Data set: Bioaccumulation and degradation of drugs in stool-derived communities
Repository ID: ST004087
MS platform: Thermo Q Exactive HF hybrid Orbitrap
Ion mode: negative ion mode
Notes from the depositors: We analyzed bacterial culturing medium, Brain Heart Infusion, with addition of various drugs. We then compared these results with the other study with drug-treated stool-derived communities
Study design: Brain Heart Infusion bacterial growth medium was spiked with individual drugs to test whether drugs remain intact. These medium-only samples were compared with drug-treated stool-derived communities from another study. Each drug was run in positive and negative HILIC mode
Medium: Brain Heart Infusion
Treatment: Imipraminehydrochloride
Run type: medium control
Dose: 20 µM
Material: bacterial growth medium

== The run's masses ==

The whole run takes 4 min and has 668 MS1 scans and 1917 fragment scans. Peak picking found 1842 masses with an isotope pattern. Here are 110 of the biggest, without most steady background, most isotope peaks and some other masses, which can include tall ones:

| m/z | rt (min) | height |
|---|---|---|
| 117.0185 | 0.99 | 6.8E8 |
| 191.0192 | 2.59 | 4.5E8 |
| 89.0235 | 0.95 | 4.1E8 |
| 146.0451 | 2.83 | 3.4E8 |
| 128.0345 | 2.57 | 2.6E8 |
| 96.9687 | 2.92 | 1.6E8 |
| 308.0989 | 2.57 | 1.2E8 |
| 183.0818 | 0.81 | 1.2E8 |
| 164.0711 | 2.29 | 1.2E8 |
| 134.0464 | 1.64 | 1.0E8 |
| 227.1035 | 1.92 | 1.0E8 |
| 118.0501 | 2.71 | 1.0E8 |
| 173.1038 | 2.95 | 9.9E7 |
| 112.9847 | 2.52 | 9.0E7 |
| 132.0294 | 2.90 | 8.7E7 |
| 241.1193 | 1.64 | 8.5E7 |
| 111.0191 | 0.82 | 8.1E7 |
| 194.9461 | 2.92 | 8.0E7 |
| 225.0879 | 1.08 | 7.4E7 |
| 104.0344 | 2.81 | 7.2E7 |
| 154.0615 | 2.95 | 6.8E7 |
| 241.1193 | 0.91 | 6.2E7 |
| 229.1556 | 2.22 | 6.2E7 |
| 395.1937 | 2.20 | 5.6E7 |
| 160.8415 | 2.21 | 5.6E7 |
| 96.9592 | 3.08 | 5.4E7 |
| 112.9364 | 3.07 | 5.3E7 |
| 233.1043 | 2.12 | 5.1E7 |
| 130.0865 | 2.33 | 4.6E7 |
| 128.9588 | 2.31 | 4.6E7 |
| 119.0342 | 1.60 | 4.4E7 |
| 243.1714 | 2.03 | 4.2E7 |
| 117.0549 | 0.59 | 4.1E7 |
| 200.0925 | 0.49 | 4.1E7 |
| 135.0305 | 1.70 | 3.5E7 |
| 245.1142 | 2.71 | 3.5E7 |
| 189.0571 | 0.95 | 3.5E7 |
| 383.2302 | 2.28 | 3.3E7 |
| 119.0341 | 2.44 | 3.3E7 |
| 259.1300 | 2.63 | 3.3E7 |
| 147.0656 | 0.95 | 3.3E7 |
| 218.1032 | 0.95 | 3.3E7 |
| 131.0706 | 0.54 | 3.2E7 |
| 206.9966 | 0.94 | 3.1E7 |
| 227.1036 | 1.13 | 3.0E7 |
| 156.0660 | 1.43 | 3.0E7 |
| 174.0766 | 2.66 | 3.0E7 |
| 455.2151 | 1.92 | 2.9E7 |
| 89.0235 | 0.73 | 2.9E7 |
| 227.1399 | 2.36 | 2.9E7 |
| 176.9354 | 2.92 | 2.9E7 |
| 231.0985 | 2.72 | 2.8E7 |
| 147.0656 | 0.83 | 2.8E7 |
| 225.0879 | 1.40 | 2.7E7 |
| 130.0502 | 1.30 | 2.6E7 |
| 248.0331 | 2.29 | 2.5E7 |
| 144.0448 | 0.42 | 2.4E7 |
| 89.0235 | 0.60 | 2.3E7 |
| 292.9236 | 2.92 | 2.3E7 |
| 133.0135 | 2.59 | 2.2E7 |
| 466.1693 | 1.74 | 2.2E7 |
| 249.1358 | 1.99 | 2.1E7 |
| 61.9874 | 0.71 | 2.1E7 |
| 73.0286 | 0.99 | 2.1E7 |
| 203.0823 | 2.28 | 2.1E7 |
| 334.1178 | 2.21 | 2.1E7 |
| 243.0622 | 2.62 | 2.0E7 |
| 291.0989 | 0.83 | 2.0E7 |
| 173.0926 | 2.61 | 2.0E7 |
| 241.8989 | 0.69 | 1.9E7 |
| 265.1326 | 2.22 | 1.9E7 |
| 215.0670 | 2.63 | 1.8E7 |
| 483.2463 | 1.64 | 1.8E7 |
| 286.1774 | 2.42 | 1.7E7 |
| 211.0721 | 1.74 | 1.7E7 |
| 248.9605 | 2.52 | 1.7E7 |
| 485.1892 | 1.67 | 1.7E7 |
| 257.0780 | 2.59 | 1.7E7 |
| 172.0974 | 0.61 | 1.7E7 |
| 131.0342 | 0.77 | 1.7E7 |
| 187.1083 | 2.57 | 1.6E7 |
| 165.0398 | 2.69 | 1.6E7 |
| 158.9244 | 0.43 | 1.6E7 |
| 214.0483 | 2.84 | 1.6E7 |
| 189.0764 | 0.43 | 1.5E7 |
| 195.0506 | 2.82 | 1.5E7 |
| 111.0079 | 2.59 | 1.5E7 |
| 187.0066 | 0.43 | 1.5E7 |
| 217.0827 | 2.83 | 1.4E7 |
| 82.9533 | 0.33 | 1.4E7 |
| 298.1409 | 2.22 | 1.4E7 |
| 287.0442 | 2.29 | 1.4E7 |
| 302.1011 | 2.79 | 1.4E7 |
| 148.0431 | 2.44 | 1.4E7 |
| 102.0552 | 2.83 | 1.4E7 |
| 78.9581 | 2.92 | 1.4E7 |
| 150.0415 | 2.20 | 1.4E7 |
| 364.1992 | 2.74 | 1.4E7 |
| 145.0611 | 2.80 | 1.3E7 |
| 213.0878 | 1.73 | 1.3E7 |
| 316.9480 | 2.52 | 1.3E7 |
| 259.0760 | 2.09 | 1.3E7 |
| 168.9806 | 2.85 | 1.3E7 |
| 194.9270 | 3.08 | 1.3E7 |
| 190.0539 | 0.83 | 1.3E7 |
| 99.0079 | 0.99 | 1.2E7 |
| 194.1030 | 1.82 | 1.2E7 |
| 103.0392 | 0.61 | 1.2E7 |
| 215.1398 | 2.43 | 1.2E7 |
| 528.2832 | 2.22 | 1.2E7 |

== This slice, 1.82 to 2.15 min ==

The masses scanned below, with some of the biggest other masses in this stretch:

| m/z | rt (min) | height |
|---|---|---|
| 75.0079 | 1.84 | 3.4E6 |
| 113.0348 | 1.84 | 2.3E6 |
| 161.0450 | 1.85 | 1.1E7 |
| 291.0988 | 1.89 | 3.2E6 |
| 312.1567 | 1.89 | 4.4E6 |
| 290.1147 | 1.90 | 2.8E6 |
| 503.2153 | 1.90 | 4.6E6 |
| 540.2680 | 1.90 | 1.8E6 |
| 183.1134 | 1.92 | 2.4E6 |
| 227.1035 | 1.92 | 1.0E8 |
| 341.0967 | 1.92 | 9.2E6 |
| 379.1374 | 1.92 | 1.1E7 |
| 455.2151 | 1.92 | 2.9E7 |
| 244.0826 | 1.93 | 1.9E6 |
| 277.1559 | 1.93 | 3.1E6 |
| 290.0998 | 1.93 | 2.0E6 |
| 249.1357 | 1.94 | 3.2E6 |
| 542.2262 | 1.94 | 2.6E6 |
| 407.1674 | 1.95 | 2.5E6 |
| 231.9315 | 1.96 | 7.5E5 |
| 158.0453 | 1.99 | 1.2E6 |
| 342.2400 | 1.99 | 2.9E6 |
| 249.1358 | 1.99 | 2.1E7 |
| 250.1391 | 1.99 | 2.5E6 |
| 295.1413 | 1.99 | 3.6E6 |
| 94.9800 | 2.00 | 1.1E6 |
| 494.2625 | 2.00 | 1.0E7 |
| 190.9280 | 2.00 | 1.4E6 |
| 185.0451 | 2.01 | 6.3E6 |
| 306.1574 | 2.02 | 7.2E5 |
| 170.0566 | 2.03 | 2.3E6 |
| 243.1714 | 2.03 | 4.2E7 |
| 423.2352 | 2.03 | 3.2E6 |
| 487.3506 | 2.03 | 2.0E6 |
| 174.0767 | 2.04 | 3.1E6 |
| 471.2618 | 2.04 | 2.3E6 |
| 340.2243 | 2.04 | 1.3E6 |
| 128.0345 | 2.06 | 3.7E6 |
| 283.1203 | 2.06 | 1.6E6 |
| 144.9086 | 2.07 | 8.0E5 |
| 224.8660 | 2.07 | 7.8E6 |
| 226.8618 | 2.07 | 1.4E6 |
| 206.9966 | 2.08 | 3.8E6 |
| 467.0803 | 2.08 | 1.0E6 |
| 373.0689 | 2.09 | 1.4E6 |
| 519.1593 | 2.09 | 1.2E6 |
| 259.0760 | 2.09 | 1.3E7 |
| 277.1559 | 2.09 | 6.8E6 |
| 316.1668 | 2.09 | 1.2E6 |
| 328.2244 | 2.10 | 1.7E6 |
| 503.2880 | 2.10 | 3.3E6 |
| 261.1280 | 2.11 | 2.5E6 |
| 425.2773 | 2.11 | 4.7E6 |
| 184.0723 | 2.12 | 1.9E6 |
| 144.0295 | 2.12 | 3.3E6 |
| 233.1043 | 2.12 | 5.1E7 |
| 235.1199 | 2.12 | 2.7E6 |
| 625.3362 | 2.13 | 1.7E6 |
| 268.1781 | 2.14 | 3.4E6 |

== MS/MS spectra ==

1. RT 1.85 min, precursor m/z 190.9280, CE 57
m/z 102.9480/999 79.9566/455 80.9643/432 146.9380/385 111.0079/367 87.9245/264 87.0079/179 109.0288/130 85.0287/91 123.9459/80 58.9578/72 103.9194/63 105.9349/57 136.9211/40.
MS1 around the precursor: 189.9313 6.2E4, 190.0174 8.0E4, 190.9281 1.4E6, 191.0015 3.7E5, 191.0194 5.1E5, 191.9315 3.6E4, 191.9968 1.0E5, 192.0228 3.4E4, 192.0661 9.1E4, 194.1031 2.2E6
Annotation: Reads as inorganic or metal-containing ion.

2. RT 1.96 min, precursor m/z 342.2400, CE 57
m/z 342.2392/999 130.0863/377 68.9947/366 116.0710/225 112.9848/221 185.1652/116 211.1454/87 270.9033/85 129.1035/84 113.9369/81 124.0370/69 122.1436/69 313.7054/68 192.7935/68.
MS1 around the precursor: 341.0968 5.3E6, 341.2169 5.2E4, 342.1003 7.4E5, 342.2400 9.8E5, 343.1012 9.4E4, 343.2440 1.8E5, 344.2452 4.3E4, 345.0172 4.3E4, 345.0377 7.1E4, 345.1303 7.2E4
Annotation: Composition C17H32N3O4-; not identified further.
Fragment ions: 116.0710 C5H10NO2-; 129.1035 C6H13N2O-; 130.0863 C6H12NO2-; 185.1652 C10H21N2O-; 211.1454 C11H19N2O2-; 342.2392 C17H32N3O4- precursor

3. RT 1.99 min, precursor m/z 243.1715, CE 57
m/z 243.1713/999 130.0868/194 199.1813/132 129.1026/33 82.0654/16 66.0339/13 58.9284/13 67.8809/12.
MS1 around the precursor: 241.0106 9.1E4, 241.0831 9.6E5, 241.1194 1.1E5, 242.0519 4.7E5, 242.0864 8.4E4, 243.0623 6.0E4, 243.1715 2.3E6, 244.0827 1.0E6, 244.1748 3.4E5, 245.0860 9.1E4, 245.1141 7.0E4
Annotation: Ion C12H23N2O3-, likely [M-H]- of C12H24N2O3; structure open.
Fragment ions: 66.0339 C4H4N-; 82.0654 C5H8N-; 129.1026 C6H13N2O-; 130.0868 C6H12NO2-; 199.1813 C11H23N2O- loss of CO2; 243.1713 C12H23N2O3- precursor

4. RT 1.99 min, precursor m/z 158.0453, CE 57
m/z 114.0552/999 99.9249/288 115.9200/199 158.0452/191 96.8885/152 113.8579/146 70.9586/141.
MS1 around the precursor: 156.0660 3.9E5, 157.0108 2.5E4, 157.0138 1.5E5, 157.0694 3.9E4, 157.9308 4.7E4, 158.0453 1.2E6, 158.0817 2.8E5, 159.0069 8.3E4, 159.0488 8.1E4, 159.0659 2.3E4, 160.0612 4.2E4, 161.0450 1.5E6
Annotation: Ion C6H8NO4-, likely [M-H]- of C6H9NO4; structure open.
Fragment ions: 114.0552 C5H8NO2- loss of CO2; 158.0452 C6H8NO4- precursor

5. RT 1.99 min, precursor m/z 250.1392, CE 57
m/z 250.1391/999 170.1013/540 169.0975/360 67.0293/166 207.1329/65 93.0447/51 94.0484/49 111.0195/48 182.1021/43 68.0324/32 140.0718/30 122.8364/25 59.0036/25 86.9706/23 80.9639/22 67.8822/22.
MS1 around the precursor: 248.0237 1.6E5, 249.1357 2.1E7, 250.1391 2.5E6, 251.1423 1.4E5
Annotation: Tentative composition C12H17N4O2-. What was isolated is the M+1 isotope of that ion.

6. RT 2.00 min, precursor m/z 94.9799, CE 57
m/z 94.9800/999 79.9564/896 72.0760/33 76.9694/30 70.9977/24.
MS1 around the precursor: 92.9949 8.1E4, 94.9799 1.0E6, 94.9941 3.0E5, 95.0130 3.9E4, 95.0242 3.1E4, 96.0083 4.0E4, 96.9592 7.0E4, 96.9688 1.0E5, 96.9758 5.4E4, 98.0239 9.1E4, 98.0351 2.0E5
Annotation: Ion CH3O3S-, likely [M-H]- of CH4O3S; structure open.
Chance of each structure for CH4O3S [M-H]-: Methanesulfonic acid, CS(=O)(=O)O: 0.24; methanesulfinoperoxoic acid, CS(=O)OO: 0.06; not listed: 0.70

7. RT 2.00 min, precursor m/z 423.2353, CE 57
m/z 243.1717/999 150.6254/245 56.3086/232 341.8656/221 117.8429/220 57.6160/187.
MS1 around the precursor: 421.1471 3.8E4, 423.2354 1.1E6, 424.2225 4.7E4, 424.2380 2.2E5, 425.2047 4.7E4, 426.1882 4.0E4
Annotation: Tentative composition C18H35N2O9-. This ion alone may not settle the call. Some main peaks are unassigned, so the spectrum may be mixed.

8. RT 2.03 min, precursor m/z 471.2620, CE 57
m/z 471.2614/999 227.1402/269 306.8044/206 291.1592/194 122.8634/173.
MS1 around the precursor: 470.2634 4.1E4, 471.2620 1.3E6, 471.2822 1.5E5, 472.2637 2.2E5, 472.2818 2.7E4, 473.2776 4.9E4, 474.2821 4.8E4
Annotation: Tentative composition C25H35N4O5-. This ion alone may not settle the call.
Fragment ions: 227.1402 C11H19N2O3-; 471.2614 C25H35N4O5- precursor

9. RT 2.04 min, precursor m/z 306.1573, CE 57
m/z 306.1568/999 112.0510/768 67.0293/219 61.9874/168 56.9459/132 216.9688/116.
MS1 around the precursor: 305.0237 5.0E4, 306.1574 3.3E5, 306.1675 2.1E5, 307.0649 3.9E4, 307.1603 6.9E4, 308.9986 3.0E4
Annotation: No confident match or formula.

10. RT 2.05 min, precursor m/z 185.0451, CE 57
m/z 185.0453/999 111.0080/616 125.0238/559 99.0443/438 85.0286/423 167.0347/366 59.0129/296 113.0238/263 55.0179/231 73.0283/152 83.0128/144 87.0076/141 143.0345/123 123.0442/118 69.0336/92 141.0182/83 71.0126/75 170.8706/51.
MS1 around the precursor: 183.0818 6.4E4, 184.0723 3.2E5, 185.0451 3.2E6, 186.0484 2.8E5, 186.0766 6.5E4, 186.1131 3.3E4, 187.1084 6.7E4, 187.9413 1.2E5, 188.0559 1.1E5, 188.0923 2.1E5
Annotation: The ion is best explained as C8H9O5-.
Fragment ions: 55.0179 C3H3O-; 59.0129 C2H3O2-; 69.0336 C4H5O-; 71.0126 C3H3O2-; 73.0283 C3H5O2-; 83.0128 C4H3O2-; 85.0286 C4H5O2-; 87.0076 C3H3O3- loss of C5H6O2; 99.0443 C5H7O2- loss of C3H2O3; 111.0080 C5H3O3- loss of C3H6O2; 113.0238 C5H5O3- loss of C3H4O2; 123.0442 C7H7O2- loss of CH2O3; 125.0238 C6H5O3- loss of C2H4O2; 141.0182 C6H5O4- loss of C2H4O; 143.0345 C6H7O4- loss of C2H2O; 167.0347 C8H7O4- loss of H2O; 185.0453 C8H9O5- precursor

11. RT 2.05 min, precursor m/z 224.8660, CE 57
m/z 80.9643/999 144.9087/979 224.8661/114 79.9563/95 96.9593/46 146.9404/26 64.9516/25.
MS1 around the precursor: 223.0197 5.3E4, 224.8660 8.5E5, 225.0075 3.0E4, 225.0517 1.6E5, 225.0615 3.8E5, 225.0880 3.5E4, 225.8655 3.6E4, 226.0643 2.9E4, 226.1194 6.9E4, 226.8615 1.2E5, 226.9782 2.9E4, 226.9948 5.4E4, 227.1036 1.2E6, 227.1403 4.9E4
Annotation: Reads as inorganic or metal-containing ion.

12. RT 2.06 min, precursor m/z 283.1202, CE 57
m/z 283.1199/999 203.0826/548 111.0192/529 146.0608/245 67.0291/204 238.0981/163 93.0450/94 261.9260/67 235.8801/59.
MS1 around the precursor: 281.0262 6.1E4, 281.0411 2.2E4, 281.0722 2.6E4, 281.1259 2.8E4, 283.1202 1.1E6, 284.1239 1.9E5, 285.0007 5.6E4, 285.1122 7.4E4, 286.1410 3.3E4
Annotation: [M-H]- of C15H16N4O2; probably CYCLO(-HIS-PHE), O=C1NC(Cc2cnc[nH]2)C(=O)NC1Cc1ccccc1 or a near isomer. Likely class: Carboxylic acids and derivatives.
Fragment ions: 67.0291 C3H3N2-; 93.0450 C5H5N2-; 111.0192 C4H3N2O2-; 146.0608 C9H8NO-; 203.0826 C11H11N2O2- loss of C4H4N2; 238.0981 C14H12N3O- loss of CH3NO; 283.1199 C15H15N4O2- precursor

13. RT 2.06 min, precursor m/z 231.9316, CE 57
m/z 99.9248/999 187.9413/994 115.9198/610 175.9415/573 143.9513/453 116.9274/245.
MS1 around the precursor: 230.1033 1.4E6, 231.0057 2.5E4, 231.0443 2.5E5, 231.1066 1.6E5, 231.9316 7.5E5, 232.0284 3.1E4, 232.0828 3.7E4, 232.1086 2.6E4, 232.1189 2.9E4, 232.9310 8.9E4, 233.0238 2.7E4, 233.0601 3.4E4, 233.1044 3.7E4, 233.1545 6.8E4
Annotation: Reads as inorganic or metal-containing ion.

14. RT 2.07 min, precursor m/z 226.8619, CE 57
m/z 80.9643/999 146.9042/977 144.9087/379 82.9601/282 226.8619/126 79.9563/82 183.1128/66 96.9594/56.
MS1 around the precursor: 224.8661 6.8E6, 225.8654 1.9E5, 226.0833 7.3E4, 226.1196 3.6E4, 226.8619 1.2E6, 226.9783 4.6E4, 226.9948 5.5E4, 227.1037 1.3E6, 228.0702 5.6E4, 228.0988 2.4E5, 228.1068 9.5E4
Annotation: Reads as inorganic or metal-containing ion. The spectrum may be mixed.

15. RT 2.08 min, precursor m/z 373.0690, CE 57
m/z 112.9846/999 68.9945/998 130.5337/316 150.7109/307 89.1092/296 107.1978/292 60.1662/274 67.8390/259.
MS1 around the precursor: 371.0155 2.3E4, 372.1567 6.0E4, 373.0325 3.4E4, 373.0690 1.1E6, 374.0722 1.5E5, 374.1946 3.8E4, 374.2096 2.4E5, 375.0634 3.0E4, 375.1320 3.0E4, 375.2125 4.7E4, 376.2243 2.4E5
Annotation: Tentatively PyroGlu-Met, CSCCC(NC(=O)C1CCC(=O)N1)C(=O)O or a related isomer (C10H16N2O4S, [M+CF3COO]-). This ion alone may not settle the call.
Fragment ions: 68.9945 CF3-; 89.1092 C4H13N2-

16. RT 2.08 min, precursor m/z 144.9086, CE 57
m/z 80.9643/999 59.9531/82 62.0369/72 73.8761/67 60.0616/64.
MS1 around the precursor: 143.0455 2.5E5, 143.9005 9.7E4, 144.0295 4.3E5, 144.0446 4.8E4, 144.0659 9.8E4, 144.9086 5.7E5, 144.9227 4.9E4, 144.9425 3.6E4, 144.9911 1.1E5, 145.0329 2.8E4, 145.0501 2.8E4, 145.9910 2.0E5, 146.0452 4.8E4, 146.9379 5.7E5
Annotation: Reads as inorganic or metal-containing ion.

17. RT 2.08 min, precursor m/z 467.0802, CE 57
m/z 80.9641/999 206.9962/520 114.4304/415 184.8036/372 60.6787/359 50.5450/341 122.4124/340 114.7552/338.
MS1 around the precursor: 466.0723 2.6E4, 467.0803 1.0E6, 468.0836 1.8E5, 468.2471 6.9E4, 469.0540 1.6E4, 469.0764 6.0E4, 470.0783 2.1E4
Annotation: Reads as inorganic or metal-containing ion. This scan alone may not settle the call.

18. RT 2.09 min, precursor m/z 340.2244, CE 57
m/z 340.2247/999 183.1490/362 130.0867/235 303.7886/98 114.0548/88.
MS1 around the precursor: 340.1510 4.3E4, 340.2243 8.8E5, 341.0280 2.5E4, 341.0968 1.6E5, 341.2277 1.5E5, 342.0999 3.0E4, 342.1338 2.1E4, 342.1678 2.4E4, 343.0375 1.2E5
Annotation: Tentatively diprotin A, CCC(C)C(N)C(=O)N1CCCC1C(=O)NC(C(=O)O)C(C)CC or a related isomer (C17H31N3O4, [M-H]-).
Fragment ions: 114.0548 C5H8NO2-; 130.0867 C6H12NO2-; 183.1490 C10H19N2O-; 340.2247 C17H30N3O4- precursor

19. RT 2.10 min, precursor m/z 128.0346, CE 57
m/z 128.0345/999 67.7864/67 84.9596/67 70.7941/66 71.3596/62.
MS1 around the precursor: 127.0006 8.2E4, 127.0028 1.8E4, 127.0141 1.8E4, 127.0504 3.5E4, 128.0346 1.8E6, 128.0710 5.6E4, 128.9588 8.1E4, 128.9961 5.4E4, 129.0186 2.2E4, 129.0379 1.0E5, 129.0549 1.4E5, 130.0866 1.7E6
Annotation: Composition C5H6NO3-; not identified further. This scan alone may not settle the call.

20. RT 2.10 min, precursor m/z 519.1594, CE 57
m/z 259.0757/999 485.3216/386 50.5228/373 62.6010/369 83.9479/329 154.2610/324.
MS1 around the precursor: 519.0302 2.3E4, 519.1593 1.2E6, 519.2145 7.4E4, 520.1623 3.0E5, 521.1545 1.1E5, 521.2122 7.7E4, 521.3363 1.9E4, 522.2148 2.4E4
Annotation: Appears at about the same time as scan 15, and together they fit one molecule, C10H16N2O4S, as [M+CF3COO]- there and [2M-H]- here. So this ion is probably C20H31N4O8S2-.

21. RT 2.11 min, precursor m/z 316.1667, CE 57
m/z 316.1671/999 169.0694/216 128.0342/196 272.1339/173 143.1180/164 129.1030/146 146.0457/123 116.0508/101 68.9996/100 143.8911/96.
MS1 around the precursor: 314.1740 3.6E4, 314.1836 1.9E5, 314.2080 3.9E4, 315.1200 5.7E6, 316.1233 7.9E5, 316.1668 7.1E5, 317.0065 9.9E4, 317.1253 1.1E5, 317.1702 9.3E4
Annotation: Tentative composition C17H22N3O3-. The spectrum may be mixed.

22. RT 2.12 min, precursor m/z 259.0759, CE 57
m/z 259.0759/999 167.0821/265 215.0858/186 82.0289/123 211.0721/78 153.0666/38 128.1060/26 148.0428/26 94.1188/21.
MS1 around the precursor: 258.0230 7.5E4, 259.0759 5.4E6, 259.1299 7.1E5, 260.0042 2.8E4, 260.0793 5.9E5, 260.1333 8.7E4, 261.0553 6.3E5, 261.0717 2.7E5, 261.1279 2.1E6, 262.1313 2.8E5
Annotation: Comes out with scan 15, and together they fit one molecule, C10H16N2O4S, as [M+CF3COO]- there and [M-H]- here. [M-H]- of C10H16N2O4S; probably PyroGlu-Met, CSCCC(NC(=O)C1CCC(=O)N1)C(=O)O or a near isomer. Likely class: Carboxylic acids and derivatives.
Fragment ions: 82.0289 C4H4NO-; 128.1060 C7H14NO-; 148.0428 C5H10NO2S-; 153.0666 C7H9N2O2-; 167.0821 C8H11N2O2- loss of C2H4O2S; 211.0721 C9H11N2O4- loss of CH4S; 215.0858 C9H15N2O2S- loss of CO2; 259.0759 C10H15N2O4S- precursor

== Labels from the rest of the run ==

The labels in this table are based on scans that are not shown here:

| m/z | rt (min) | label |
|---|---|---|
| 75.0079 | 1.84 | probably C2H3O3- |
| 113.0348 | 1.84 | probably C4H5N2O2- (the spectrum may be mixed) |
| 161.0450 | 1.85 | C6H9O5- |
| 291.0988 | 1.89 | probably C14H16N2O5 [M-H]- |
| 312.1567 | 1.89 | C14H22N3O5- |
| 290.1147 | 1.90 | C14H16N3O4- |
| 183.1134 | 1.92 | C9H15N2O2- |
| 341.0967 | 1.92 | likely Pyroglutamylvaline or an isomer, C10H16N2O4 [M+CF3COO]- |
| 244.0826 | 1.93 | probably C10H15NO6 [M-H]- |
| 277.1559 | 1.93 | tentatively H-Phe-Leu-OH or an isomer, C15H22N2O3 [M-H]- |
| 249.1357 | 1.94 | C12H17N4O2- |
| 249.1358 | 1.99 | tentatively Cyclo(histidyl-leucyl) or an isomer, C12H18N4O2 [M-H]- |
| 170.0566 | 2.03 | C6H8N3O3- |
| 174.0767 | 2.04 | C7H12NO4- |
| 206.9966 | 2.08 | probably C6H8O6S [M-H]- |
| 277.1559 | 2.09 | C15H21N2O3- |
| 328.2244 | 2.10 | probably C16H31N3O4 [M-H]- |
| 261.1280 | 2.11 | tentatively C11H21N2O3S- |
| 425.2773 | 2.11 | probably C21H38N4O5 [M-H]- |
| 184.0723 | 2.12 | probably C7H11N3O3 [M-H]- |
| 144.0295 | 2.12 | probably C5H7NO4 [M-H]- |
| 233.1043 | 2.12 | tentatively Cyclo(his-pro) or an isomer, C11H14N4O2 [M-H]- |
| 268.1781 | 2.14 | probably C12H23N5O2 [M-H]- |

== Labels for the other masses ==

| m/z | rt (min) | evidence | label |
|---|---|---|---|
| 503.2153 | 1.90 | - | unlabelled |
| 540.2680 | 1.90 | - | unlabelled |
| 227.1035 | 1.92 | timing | probably [M-H]- of the molecule that gives 341.0967 (likely Pyroglutamylvaline or an isomer) |
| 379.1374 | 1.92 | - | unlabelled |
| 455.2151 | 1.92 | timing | probably [2M-H]- of the molecule that gives 341.0967 (likely Pyroglutamylvaline or an isomer) |
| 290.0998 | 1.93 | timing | probably [M+NO3]- of the molecule that gives 341.0967 (likely Pyroglutamylvaline or an isomer) |
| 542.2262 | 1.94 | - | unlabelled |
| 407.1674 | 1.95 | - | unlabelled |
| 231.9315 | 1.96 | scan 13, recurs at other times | probably an inorganic or metal-containing ion (perhaps background, or a peak's tail) |
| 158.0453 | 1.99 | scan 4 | probably C6H9NO4 [M-H]- |
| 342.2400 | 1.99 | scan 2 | C17H32N3O4- |
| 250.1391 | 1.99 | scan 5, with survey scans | probably an isotope peak of 249.1358 |
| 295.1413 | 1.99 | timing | probably [M+HCOO]- of the molecule that gives 249.1358 (tentatively Cyclo(histidyl-leucyl) or an isomer) |
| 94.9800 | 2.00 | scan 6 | probably CH4O3S [M-H]- |
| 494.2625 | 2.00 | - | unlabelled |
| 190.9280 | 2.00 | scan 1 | probably an inorganic or metal-containing ion |
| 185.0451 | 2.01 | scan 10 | C8H9O5- |
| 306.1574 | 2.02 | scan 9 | unlabelled |
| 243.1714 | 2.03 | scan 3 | probably C12H24N2O3 [M-H]- |
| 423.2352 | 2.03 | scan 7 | tentatively C18H35N2O9- (the spectrum may be mixed) |
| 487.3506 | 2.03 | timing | probably [2M-H]- of the molecule that gives 243.1714 (C12H24N2O3) |
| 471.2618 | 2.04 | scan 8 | tentatively C25H35N4O5- |
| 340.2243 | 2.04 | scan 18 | tentatively diprotin A or an isomer, C17H31N3O4 [M-H]- |
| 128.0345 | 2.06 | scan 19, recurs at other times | probably C5H6NO3- (perhaps background, or a peak's tail) |
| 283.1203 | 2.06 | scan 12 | likely CYCLO(-HIS-PHE) or an isomer, C15H16N4O2 [M-H]- |
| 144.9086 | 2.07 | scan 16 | probably an inorganic or metal-containing ion |
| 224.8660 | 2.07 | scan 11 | probably an inorganic or metal-containing ion |
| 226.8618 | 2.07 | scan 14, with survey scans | probably an isotope peak of 224.8660 |
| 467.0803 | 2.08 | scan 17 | probably an inorganic or metal-containing ion |
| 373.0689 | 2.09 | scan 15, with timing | probably [M+CF3COO]- of the molecule that gives 259.0760 (likely PyroGlu-Met or an isomer) |
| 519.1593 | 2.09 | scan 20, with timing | probably [2M-H]- of the molecule that gives 259.0760 (likely PyroGlu-Met or an isomer) |
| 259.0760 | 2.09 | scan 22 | likely PyroGlu-Met or an isomer, C10H16N2O4S [M-H]- |
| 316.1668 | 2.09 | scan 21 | tentatively C17H22N3O3- (the spectrum may be mixed) |
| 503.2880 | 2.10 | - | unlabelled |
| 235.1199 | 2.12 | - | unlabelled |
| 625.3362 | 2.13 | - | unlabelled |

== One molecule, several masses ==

- At 1.92 min, 4 masses probably come from one molecule, likely Pyroglutamylvaline or an isomer (C10H16N2O4): 341.0967 [M+CF3COO]-, 227.1035 [M-H]-, 290.0998 [M+NO3]- and 455.2151 [2M-H]-.
- At 1.99 min, 2 masses probably come from one molecule, tentatively Cyclo(histidyl-leucyl) or an isomer (C12H18N4O2): 249.1358 [M-H]- and 295.1413 [M+HCOO]-.
- At 2.03 min, 2 masses probably come from one molecule, C12H24N2O3: 243.1714 [M-H]- and 487.3506 [2M-H]-.
- At 2.09 min, 3 masses probably come from one molecule, likely PyroGlu-Met or an isomer (C10H16N2O4S): 259.0760 [M-H]-, 373.0689 [M+CF3COO]- and 519.1593 [2M-H]-.